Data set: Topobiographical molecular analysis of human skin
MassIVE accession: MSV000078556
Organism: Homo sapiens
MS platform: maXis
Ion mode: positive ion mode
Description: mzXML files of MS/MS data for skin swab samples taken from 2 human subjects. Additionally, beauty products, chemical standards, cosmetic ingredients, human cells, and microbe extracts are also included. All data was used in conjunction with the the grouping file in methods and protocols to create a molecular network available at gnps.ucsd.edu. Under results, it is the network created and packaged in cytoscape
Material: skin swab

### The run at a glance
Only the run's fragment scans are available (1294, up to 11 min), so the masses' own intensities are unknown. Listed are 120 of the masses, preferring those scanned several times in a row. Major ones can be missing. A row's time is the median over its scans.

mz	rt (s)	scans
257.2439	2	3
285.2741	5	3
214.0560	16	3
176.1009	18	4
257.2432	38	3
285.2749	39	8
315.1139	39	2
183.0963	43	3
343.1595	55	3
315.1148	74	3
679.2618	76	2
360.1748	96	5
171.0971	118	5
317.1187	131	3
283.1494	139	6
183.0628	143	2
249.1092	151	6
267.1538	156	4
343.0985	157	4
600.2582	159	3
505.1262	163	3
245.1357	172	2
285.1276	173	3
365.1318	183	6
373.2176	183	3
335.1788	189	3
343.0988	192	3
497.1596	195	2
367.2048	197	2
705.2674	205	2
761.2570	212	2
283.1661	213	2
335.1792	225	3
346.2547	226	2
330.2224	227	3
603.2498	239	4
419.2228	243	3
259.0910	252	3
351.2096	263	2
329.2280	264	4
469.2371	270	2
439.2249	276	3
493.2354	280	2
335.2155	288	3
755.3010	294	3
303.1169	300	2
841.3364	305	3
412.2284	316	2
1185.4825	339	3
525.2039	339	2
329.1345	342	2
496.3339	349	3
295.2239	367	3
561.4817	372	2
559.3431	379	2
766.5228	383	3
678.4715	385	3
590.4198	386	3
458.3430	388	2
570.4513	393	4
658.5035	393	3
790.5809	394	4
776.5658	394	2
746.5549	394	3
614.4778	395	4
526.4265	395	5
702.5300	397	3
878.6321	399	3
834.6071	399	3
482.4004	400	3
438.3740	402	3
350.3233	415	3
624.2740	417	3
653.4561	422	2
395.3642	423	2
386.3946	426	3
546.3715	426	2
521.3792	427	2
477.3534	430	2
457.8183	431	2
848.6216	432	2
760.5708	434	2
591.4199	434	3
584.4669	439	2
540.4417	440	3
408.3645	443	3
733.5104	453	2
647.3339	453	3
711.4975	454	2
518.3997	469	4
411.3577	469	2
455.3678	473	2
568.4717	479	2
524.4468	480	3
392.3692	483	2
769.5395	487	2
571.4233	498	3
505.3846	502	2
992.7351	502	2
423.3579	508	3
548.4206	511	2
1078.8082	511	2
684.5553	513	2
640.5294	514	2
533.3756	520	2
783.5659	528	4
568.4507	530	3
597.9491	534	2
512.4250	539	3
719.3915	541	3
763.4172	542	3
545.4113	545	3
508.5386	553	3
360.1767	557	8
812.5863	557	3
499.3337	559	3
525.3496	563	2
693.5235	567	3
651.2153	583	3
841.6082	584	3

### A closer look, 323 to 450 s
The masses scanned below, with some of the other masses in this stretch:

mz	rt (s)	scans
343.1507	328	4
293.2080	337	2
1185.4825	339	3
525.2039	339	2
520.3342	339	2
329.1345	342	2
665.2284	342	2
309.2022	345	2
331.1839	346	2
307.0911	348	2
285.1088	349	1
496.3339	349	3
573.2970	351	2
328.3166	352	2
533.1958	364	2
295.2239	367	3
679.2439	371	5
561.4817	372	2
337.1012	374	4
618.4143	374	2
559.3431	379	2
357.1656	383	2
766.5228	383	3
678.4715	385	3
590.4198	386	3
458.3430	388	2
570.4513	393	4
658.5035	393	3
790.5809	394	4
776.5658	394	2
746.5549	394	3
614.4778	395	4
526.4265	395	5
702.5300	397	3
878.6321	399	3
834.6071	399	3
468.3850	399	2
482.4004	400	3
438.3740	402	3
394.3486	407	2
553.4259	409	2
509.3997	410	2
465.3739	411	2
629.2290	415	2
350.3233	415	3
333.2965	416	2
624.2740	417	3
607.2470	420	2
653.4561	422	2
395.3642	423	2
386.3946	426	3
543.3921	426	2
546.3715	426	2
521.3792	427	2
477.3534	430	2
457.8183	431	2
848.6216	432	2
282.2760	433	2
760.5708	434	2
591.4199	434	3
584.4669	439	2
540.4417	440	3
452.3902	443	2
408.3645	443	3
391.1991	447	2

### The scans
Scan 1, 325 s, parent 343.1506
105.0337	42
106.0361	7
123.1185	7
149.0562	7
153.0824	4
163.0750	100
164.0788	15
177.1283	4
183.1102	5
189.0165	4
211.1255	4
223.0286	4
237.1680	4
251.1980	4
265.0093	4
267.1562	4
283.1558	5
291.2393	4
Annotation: Likely Di(propylene glycol) dibenzoate, CC(COCC(C)OC(=O)c1ccccc1)OC(=O)c1ccccc1 or a close isomer (C20H22O5, [M+H]+). (p = 0.75).
Annotated peaks:
- 177.1283 = C12H17O+
- 163.0750 = C10H11O2+
- 105.0337 = C7H5O+
Candidates for C20H22O5 [M+H]+, with the chance of each:
- 43% Di(propylene glycol) dibenzoate, CC(COCC(C)OC(=O)c1ccccc1)OC(=O)c1ccccc1
- 10% 2-(2-benzoyloxypropoxy)propyl benzoate, CC(COC(=O)c1ccccc1)OCC(C)OC(=O)c1ccccc1
- 7% 3-(3-benzoyloxypropoxy)propyl benzoate, O=C(OCCCOCCCOC(=O)c1ccccc1)c1ccccc1
- 40% something else

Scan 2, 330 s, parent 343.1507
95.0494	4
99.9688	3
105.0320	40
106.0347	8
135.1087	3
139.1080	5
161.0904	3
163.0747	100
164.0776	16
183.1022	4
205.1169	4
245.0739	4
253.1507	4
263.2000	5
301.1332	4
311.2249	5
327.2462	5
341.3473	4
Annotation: Tentatively Di(propylene glycol) dibenzoate, CC(COCC(C)OC(=O)c1ccccc1)OC(=O)c1ccccc1 or a related isomer (C20H22O5, [M+H]+). A better scan would help confirm this. (p = 0.53).
Annotated peaks:
- 163.0747 = C10H11O2+
- 105.0320 = C7H5O+
Candidates for C20H22O5 [M+H]+, with the chance of each:
- 35% Di(propylene glycol) dibenzoate, CC(COCC(C)OC(=O)c1ccccc1)OC(=O)c1ccccc1
- 17% 2-(2-benzoyloxypropoxy)propyl benzoate, CC(COC(=O)c1ccccc1)OCC(C)OC(=O)c1ccccc1
- 7% 3-(3-benzoyloxypropoxy)propyl benzoate, O=C(OCCCOCCCOC(=O)c1ccccc1)c1ccccc1
- 41% something else

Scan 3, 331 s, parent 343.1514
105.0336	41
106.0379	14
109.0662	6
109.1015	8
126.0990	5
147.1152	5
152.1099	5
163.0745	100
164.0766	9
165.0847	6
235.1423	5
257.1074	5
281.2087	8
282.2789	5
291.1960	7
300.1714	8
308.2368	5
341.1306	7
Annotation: [M+H]+ of C20H22O5; best candidate, uncertain: Di(propylene glycol) dibenzoate, CC(COCC(C)OC(=O)c1ccccc1)OC(=O)c1ccccc1. (p = 0.52). Class: Benzene and substituted derivatives.
Annotated peaks:
- 163.0745 = C10H11O2+
- 147.1152 = C11H15+
- 109.1015 = C8H13+
- 105.0336 = C7H5O+
Candidates for C20H22O5 [M+H]+, with the chance of each:
- 52% Di(propylene glycol) dibenzoate, CC(COCC(C)OC(=O)c1ccccc1)OC(=O)c1ccccc1
- 8% 2-(2-benzoyloxypropoxy)propyl benzoate, CC(COC(=O)c1ccccc1)OCC(C)OC(=O)c1ccccc1
- 7% 3-(3-benzoyloxypropoxy)propyl benzoate, O=C(OCCCOCCCOC(=O)c1ccccc1)c1ccccc1
- 33% something else

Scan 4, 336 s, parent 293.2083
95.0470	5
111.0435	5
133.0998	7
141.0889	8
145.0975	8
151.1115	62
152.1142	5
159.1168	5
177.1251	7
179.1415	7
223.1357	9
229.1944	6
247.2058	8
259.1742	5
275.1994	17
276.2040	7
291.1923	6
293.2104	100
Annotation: Ion formula probably C18H29O3+. A better scan would help confirm this. (p = 0.77).
Annotated peaks:
- 293.2104 = precursor
- 275.1994 = C18H27O2+
- 247.2058 = C17H27O+
- 229.1944 = C17H25+
- 179.1415 = C12H19O+
- 177.1251 = C12H17O+
- 159.1168 = C12H15+
- 151.1115 = C10H15O+
- 141.0889 = C8H13O2+
- 133.0998 = C10H13+
- 111.0435 = C6H7O2+
- 95.0470 = C6H7O+
Candidates for C18H28O3 [M+H]+, with the chance of each:
- 11% Mueggelone, CCC=CCC1OC1C=CC1CCCCCCCC(=O)O1
- 89% something else

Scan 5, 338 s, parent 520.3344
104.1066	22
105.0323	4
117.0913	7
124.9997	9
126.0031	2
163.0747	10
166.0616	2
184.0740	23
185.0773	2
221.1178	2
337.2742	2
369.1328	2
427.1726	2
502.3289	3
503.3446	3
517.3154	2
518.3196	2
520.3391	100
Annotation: A weak lead: LPC 18:2, C26H50NO7P, [M+H]+. (p = 0.58).
Annotated peaks:
- 520.3391 = precursor
- 502.3289 = C26H49NO6P+
- 221.1178 = C13H17O3+
- 166.0616 = C5H13NO3P+
- 163.0747 = C10H11O2+
- 124.9997 = C2H6O4P+
- 117.0913 = C6H13O2+
- 105.0323 = C7H5O+
- 104.1066 = C5H14NO+

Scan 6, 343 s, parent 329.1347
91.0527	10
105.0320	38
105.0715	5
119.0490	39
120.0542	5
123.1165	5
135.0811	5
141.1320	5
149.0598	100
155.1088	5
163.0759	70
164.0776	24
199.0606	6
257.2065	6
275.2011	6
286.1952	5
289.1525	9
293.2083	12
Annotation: [M+H]+ of C19H20O5; best candidate, uncertain: 2-(2-benzoyloxyethoxy)ethyl 4-methylbenzoate, Cc1ccc(C(=O)OCCOCCOC(=O)c2ccccc2)cc1. (p = 0.57). Class: Benzene and substituted derivatives.
Annotated peaks:
- 199.0606 = C9H11O5+
- 163.0759 = C10H11O2+
- 149.0598 = C9H9O2+
- 135.0811 = C9H11O+
- 123.1165 = C9H15+
- 119.0490 = C8H7O+
- 105.0320 = C7H5O+
- 91.0527 = C7H7+
Candidates for C19H20O5 [M+H]+, with the chance of each:
- 57% 2-(2-benzoyloxyethoxy)ethyl 4-methylbenzoate, Cc1ccc(C(=O)OCCOCCOC(=O)c2ccccc2)cc1
- 43% something else

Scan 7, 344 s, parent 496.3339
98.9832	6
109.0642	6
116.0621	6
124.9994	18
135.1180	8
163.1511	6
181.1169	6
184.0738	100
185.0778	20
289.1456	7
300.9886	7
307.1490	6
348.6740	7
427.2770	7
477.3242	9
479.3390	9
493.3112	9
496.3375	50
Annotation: Composition C24H51NO7P+; not identified further. A better scan would help confirm this. (p = 0.91).
Annotated peaks:
- 427.2770 = C20H44O7P+
- 124.9994 = C2H6O4P+
- 109.0642 = C7H9O+
- 98.9832 = H4O4P+

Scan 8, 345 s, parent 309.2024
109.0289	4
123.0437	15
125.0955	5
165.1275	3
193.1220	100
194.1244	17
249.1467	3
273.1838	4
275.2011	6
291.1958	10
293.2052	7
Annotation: A weak lead: FA 18:4;O2, C18H28O4, [M+H]+. A better scan would help confirm this. (p = 0.62).
Annotated peaks:
- 291.1958 = C18H27O3+
- 193.1220 = C12H17O2+
- 125.0955 = C8H13O+
- 123.0437 = C7H7O2+
- 109.0289 = C6H5O2+

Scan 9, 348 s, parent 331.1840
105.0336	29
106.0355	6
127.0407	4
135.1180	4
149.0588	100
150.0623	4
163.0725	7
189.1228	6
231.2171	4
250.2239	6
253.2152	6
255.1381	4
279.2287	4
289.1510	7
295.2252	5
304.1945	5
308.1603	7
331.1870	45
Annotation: Elutes with scan 8, and the two masses fit one molecule, C18H28O4, as [M+H]+ there and [M+Na]+ here. The ion is then C18H28NaO4+.
Annotated peaks:
- 331.1870 = precursor
- 189.1228 = C11H18NaO+
- 149.0588 = C9H9O2+
- 105.0336 = C7H5O+
Candidates for C18H28O4 [M+Na]+, with the chance of each:
- 20% 2-(2-heptoxyethoxy)ethyl benzoate, CCCCCCCOCCOCCOC(=O)c1ccccc1
- 80% something else

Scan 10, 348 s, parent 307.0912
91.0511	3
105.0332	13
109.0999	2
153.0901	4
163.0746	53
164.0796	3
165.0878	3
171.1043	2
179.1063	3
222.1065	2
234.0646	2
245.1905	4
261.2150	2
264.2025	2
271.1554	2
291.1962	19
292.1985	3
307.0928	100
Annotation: Ion formula probably C17H16NaO4+. Another ion of the same compound would help confirm this. (p = 0.59).
Annotated peaks:
- 307.0928 = precursor
- 163.0746 = C10H11O2+
- 153.0901 = C9H13O2+
- 105.0332 = C7H5O+

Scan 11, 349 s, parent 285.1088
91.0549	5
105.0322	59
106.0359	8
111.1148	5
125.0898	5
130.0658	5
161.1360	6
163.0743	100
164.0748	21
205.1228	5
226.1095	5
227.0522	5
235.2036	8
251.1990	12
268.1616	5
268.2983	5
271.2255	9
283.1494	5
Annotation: [M+H]+ of C17H16O4; best candidate, uncertain: CC(COC(=O)c1ccccc1)OC(=O)c1ccccc1. (p = 0.65). Class: Benzene and substituted derivatives.
Annotated peaks:
- 163.0743 = C10H11O2+
- 105.0322 = C7H5O+
- 91.0549 = C7H7+
Candidates for C17H16O4 [M+H]+, with the chance of each:
- 65% CC(COC(=O)c1ccccc1)OC(=O)c1ccccc1
- 14% 3-benzoyloxypropyl benzoate, O=C(OCCCOC(=O)c1ccccc1)c1ccccc1
- 21% something else

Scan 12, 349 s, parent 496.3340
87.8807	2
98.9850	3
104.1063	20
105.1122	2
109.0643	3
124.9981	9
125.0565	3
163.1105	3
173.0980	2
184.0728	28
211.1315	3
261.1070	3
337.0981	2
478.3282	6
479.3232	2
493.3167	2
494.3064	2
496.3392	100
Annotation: Ion formula probably C24H51NO7P+. (p = 0.56).
Annotated peaks:
- 496.3392 = precursor
- 478.3282 = C24H49NO6P+
- 261.1070 = C8H22O7P+
- 211.1315 = C12H19O3+
- 163.1105 = C11H15O+
- 124.9981 = C2H6O4P+
- 109.0643 = C7H9O+
- 104.1063 = C5H14NO+
- 98.9850 = H4O4P+

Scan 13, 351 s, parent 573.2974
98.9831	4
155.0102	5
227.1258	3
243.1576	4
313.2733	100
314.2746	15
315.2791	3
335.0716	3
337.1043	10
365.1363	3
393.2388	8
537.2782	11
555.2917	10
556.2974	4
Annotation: A weak lead: LPI 16:0, C25H49O12P, [M+H]+. (p = 0.64).
Annotated peaks:
- 555.2917 = C25H48O11P+
- 537.2782 = C25H46O10P+
- 393.2388 = C19H38O6P+
- 313.2733 = C19H37O3+
- 98.9831 = H4O4P+

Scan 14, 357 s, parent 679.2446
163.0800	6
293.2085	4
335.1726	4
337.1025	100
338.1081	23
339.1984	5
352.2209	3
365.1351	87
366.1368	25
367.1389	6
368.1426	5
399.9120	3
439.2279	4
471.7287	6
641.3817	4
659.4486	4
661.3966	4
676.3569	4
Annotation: Ion formula probably C35H35N8O5S+. A better scan would help confirm this. (p = 0.70).
Candidates for C35H34N8O5S [M+H]+, with the chance of each:
- 21% [C-]#[N+]C(=Cc1cc2c(s1)-c1ccc(N(C)CCOC(=O)NCc3ccc(COc4nc(N)nc5nc[nH]c45)cc3)cc1C2(C)C)C(=O)OC
- 11% COC(=O)C(C#N)=Cc1cc2c(s1)-c1ccc(N(C)CCOC(=O)NCc3ccc(COc4nc(N)nc5nc[nH]c45)cc3)cc1C2(C)C
- 68% something else

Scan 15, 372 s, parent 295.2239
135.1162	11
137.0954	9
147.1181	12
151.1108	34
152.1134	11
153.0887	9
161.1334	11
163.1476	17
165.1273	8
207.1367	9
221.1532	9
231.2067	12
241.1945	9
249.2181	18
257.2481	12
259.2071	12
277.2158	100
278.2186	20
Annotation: Composition C16H32NaO3+; not identified further.

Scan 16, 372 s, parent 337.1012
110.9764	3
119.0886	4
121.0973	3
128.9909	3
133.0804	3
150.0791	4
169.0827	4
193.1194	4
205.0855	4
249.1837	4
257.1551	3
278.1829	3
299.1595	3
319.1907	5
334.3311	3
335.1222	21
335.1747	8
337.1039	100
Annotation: Composition C18H18NaO5+; not identified further. Another ion of the same compound would help confirm this.

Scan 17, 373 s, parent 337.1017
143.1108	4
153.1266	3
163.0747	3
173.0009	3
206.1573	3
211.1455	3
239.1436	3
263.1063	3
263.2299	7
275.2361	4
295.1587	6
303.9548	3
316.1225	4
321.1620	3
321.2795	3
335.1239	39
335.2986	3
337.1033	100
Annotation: Ion formula probably C18H18NaO5+. Another ion of the same compound would help confirm this.

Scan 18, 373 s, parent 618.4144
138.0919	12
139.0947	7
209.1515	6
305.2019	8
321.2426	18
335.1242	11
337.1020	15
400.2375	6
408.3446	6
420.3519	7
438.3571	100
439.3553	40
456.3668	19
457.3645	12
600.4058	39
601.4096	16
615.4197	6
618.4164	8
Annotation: Ion formula probably C32H60NO10+. A better scan would help confirm this. (p = 0.74).
Annotated peaks:
- 618.4164 = precursor
- 600.4058 = C32H58NO9+
- 457.3645 = C30H49O3+
- 456.3668 = C26H50NO5+
- 439.3553 = C30H47O2+
- 438.3571 = C26H48NO4+
- 408.3446 = C25H46NO3+
- 321.2426 = C20H33O3+
- 209.1515 = C13H21O2+
- 138.0919 = C8H12NO+

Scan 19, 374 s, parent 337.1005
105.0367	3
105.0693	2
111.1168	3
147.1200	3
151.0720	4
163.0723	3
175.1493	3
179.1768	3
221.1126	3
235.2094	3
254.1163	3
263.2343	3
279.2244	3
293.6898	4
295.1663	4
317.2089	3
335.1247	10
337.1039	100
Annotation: Ion formula probably C18H18NaO5+. Another ion of the same compound would help confirm this.

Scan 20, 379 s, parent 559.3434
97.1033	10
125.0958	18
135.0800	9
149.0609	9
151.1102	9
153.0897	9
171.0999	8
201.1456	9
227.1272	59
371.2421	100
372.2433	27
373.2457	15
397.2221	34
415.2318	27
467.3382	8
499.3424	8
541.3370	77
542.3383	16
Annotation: Ion formula probably C29H51O10+.
Annotated peaks:
- 541.3370 = C29H49O9+
- 467.3382 = C27H47O6+
- 415.2318 = C21H35O8+
- 397.2221 = C21H33O7+
- 371.2421 = C20H35O6+
- 227.1272 = C12H19O4+
- 201.1456 = C11H21O3+
- 171.0999 = C9H15O3+
- 153.0897 = C9H13O2+
- 151.1102 = C10H15O+
- 135.0800 = C9H11O+
- 125.0958 = C8H13O+

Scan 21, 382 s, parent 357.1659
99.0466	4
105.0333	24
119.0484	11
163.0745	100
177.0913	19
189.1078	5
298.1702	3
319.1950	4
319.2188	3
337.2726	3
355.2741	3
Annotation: C21H25O5+; most likely C21H24O5 as [M+H]+. No structure assigned. (p = 0.75).
Annotated peaks:
- 177.0913 = C11H13O2+
- 163.0745 = C10H11O2+
- 119.0484 = C8H7O+
- 105.0333 = C7H5O+

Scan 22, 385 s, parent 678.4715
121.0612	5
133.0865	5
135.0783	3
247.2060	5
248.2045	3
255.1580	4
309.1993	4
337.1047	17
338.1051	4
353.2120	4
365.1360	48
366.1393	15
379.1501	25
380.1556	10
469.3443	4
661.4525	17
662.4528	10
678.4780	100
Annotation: Ion formula probably C35H68NO11+. A better scan would help confirm this.

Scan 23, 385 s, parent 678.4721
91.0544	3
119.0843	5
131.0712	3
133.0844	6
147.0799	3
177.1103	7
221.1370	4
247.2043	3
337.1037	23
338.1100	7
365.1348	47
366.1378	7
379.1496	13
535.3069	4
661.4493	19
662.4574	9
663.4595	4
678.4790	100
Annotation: Ion formula probably C35H68NO11+. A better scan would help confirm this.

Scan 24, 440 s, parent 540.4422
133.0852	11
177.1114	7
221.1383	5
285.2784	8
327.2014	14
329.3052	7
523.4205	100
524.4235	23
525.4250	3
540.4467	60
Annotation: Tentatively CCCCCCCCCCCCCCOCCOCCOCCOCCOCCOCCOCCO or a related isomer (C28H58O8, [M+NH4]+). (p = 0.66). Class: Organooxygen compounds.
Annotated peaks:
- 540.4467 = precursor
- 523.4205 = C28H59O8+
- 327.2014 = C14H31O8+
- 285.2784 = C18H37O2+

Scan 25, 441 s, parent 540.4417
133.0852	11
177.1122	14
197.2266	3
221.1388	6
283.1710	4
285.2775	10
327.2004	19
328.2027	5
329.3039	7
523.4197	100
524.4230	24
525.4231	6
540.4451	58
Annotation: Tentatively CCCCCCCCCCCCCCOCCOCCOCCOCCOCCOCCOCCO or a related isomer (C28H58O8, [M+NH4]+). (p = 0.64).
Annotated peaks:
- 540.4451 = precursor
- 523.4197 = C28H59O8+
- 327.2004 = C14H31O8+
- 285.2775 = C18H37O2+

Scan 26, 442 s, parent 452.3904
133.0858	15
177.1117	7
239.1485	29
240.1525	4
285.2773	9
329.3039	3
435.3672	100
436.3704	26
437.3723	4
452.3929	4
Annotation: Tentatively CCCCCCCCCCCCCCOCCOCCOCCOCCOCCO or a related isomer (C24H50O6, [M+NH4]+). (p = 0.53). Class: Organooxygen compounds.
Annotated peaks:
- 452.3929 = precursor
- 435.3672 = C24H51O6+
- 239.1485 = C10H23O6+

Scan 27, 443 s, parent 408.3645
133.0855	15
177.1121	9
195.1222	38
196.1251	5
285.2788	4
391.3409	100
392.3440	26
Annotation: Tentatively 2-[2-[2-(2-tetradecoxyethoxy)ethoxy]ethoxy]ethanol, CCCCCCCCCCCCCCOCCOCCOCCOCCO or a related isomer (C22H46O5, [M+NH4]+). (p = 0.61). Class: Organooxygen compounds.
Annotated peaks:
- 391.3409 = C22H47O5+
- 195.1222 = C8H19O5+

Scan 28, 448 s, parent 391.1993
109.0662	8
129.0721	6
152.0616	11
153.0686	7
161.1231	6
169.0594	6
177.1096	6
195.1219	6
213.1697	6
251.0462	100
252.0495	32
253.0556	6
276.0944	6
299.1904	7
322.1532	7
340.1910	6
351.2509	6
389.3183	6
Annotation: [M+H]+ of C22H31O4P; best candidate, uncertain: Isodecyl diphenyl phosphate, CC(C)CCCCCCCOP(=O)(Oc1ccccc1)Oc1ccccc1. (p = 0.60).
Annotated peaks:
- 251.0462 = C12H12O4P+
- 153.0686 = C12H9+
Candidates for C22H31O4P [M+H]+, with the chance of each:
- 60% Isodecyl diphenyl phosphate, CC(C)CCCCCCCOP(=O)(Oc1ccccc1)Oc1ccccc1
- 40% something else

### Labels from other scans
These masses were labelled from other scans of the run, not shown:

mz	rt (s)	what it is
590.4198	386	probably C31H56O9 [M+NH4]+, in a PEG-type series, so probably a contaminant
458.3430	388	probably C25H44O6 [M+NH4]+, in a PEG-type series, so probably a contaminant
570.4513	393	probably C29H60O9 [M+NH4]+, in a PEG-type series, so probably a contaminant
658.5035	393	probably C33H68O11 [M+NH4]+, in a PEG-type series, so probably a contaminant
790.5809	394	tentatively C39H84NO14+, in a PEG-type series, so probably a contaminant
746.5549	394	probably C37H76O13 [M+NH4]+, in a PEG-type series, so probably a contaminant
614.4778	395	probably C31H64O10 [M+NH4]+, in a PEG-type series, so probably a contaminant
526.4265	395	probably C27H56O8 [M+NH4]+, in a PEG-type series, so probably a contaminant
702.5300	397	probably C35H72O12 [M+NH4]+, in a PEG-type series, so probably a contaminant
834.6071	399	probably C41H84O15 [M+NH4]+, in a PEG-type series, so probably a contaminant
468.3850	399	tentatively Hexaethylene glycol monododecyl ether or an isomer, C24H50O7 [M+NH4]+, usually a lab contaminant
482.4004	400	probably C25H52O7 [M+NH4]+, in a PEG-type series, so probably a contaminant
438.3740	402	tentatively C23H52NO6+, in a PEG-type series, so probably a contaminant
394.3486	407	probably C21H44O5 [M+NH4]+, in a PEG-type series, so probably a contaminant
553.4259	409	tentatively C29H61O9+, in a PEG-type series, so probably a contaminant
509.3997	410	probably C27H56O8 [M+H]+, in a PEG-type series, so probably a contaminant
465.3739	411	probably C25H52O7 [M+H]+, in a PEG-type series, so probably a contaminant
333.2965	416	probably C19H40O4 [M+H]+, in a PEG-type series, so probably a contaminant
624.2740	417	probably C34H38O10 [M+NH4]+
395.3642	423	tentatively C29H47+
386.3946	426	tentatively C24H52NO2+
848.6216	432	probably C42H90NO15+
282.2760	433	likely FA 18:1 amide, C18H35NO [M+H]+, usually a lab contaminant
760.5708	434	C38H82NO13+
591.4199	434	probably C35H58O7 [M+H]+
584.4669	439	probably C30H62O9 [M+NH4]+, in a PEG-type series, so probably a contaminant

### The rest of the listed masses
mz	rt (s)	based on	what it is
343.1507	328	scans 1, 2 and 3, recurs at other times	likely Di(propylene glycol) dibenzoate or an isomer, C20H22O5 [M+H]+, usually a lab contaminant (perhaps background, or a peak's tail)
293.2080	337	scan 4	tentatively C18H29O3+
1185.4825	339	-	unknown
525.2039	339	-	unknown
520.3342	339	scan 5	tentatively LPC 18:2, C26H50NO7P [M+H]+
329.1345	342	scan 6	tentatively 2-(2-benzoyloxyethoxy)ethyl 4-methylbenzoate, C19H20O5 [M+H]+, usually a lab contaminant
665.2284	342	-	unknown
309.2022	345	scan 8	tentatively FA 18:4;O2, C18H28O4 [M+H]+
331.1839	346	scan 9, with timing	probably [M+Na]+ of the molecule that gives 309.2022 (tentatively FA 18:4;O2)
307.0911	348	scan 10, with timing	probably [M+Na]+ of the molecule that gives 285.1088 (tentatively CC(COC(=O)c1ccccc1)OC(=O)c1ccccc1), usually a lab contaminant
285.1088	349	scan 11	tentatively CC(COC(=O)c1ccccc1)OC(=O)c1ccccc1, C17H16O4 [M+H]+, usually a lab contaminant
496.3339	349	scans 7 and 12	probably C24H51NO7P+
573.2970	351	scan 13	tentatively LPI 16:0, C25H49O12P [M+H]+
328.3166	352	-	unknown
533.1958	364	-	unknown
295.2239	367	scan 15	probably C16H32NaO3+
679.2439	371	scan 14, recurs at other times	tentatively C35H35N8O5S+ (perhaps background, or a peak's tail)
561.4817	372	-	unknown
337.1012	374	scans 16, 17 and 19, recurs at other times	probably C18H18NaO5+ (perhaps background, or a peak's tail)
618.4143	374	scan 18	tentatively C32H60NO10+
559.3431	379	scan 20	tentatively C29H51O10+
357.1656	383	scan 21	probably C21H24O5 [M+H]+
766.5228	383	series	likely an ethoxylated polymer, in a series 44.026 Da apart in neutral mass
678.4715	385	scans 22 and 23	tentatively C35H68NO11+, in a PEG-type series, so probably a contaminant
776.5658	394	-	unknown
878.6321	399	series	likely an ethoxylated polymer, in a series 44.026 Da apart in neutral mass
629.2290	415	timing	probably [M+Na]+ of the molecule that gives 624.2740 (C34H38O10)
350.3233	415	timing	probably [M+NH4]+ of the molecule that gives 333.2965 (C19H40O4), in a PEG-type series, so probably a contaminant
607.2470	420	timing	probably [M+H]+ of the molecule that gives 624.2740 (C34H38O10)
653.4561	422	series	likely an ethoxylated polymer, in a series 44.026 Da apart in neutral mass
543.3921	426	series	likely an ethoxylated polymer, in a series 44.026 Da apart in neutral mass
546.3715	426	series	likely an ethoxylated polymer, in a series 44.026 Da apart in neutral mass
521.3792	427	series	likely an ethoxylated polymer, in a series 44.026 Da apart in neutral mass
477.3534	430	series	likely an ethoxylated polymer, in a series 44.026 Da apart in neutral mass
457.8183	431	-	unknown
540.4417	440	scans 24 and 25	tentatively CCCCCCCCCCCCCCOCCOCCOCCOCCOCCOCCOCCO or an isomer, C28H58O8 [M+NH4]+, usually a lab contaminant
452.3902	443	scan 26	tentatively CCCCCCCCCCCCCCOCCOCCOCCOCCOCCO or an isomer, C24H50O6 [M+NH4]+, usually a lab contaminant
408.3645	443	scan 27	tentatively 2-[2-[2-(2-tetradecoxyethoxy)ethoxy]ethoxy]ethanol or an isomer, C22H46O5 [M+NH4]+, usually a lab contaminant
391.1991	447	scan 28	tentatively Isodecyl diphenyl phosphate, C22H31O4P [M+H]+, usually a lab contaminant

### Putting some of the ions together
- At 345 s, 2 masses probably come from one molecule, tentatively FA 18:4;O2 (C18H28O4): 309.2022 [M+H]+ and 331.1839 [M+Na]+.
- At 349 s, 2 masses probably come from one molecule, tentatively CC(COC(=O)c1ccccc1)OC(=O)c1ccccc1 (C17H16O4), usually a lab contaminant: 285.1088 [M+H]+ and 307.0911 [M+Na]+.
- At 416 s, 2 masses probably come from one molecule, C19H40O4, in a PEG-type series, so probably a contaminant: 333.2965 [M+H]+ and 350.3233 [M+NH4]+.
- At 417 s, 3 masses probably come from one molecule, C34H38O10: 624.2740 [M+NH4]+, 607.2470 [M+H]+ and 629.2290 [M+Na]+.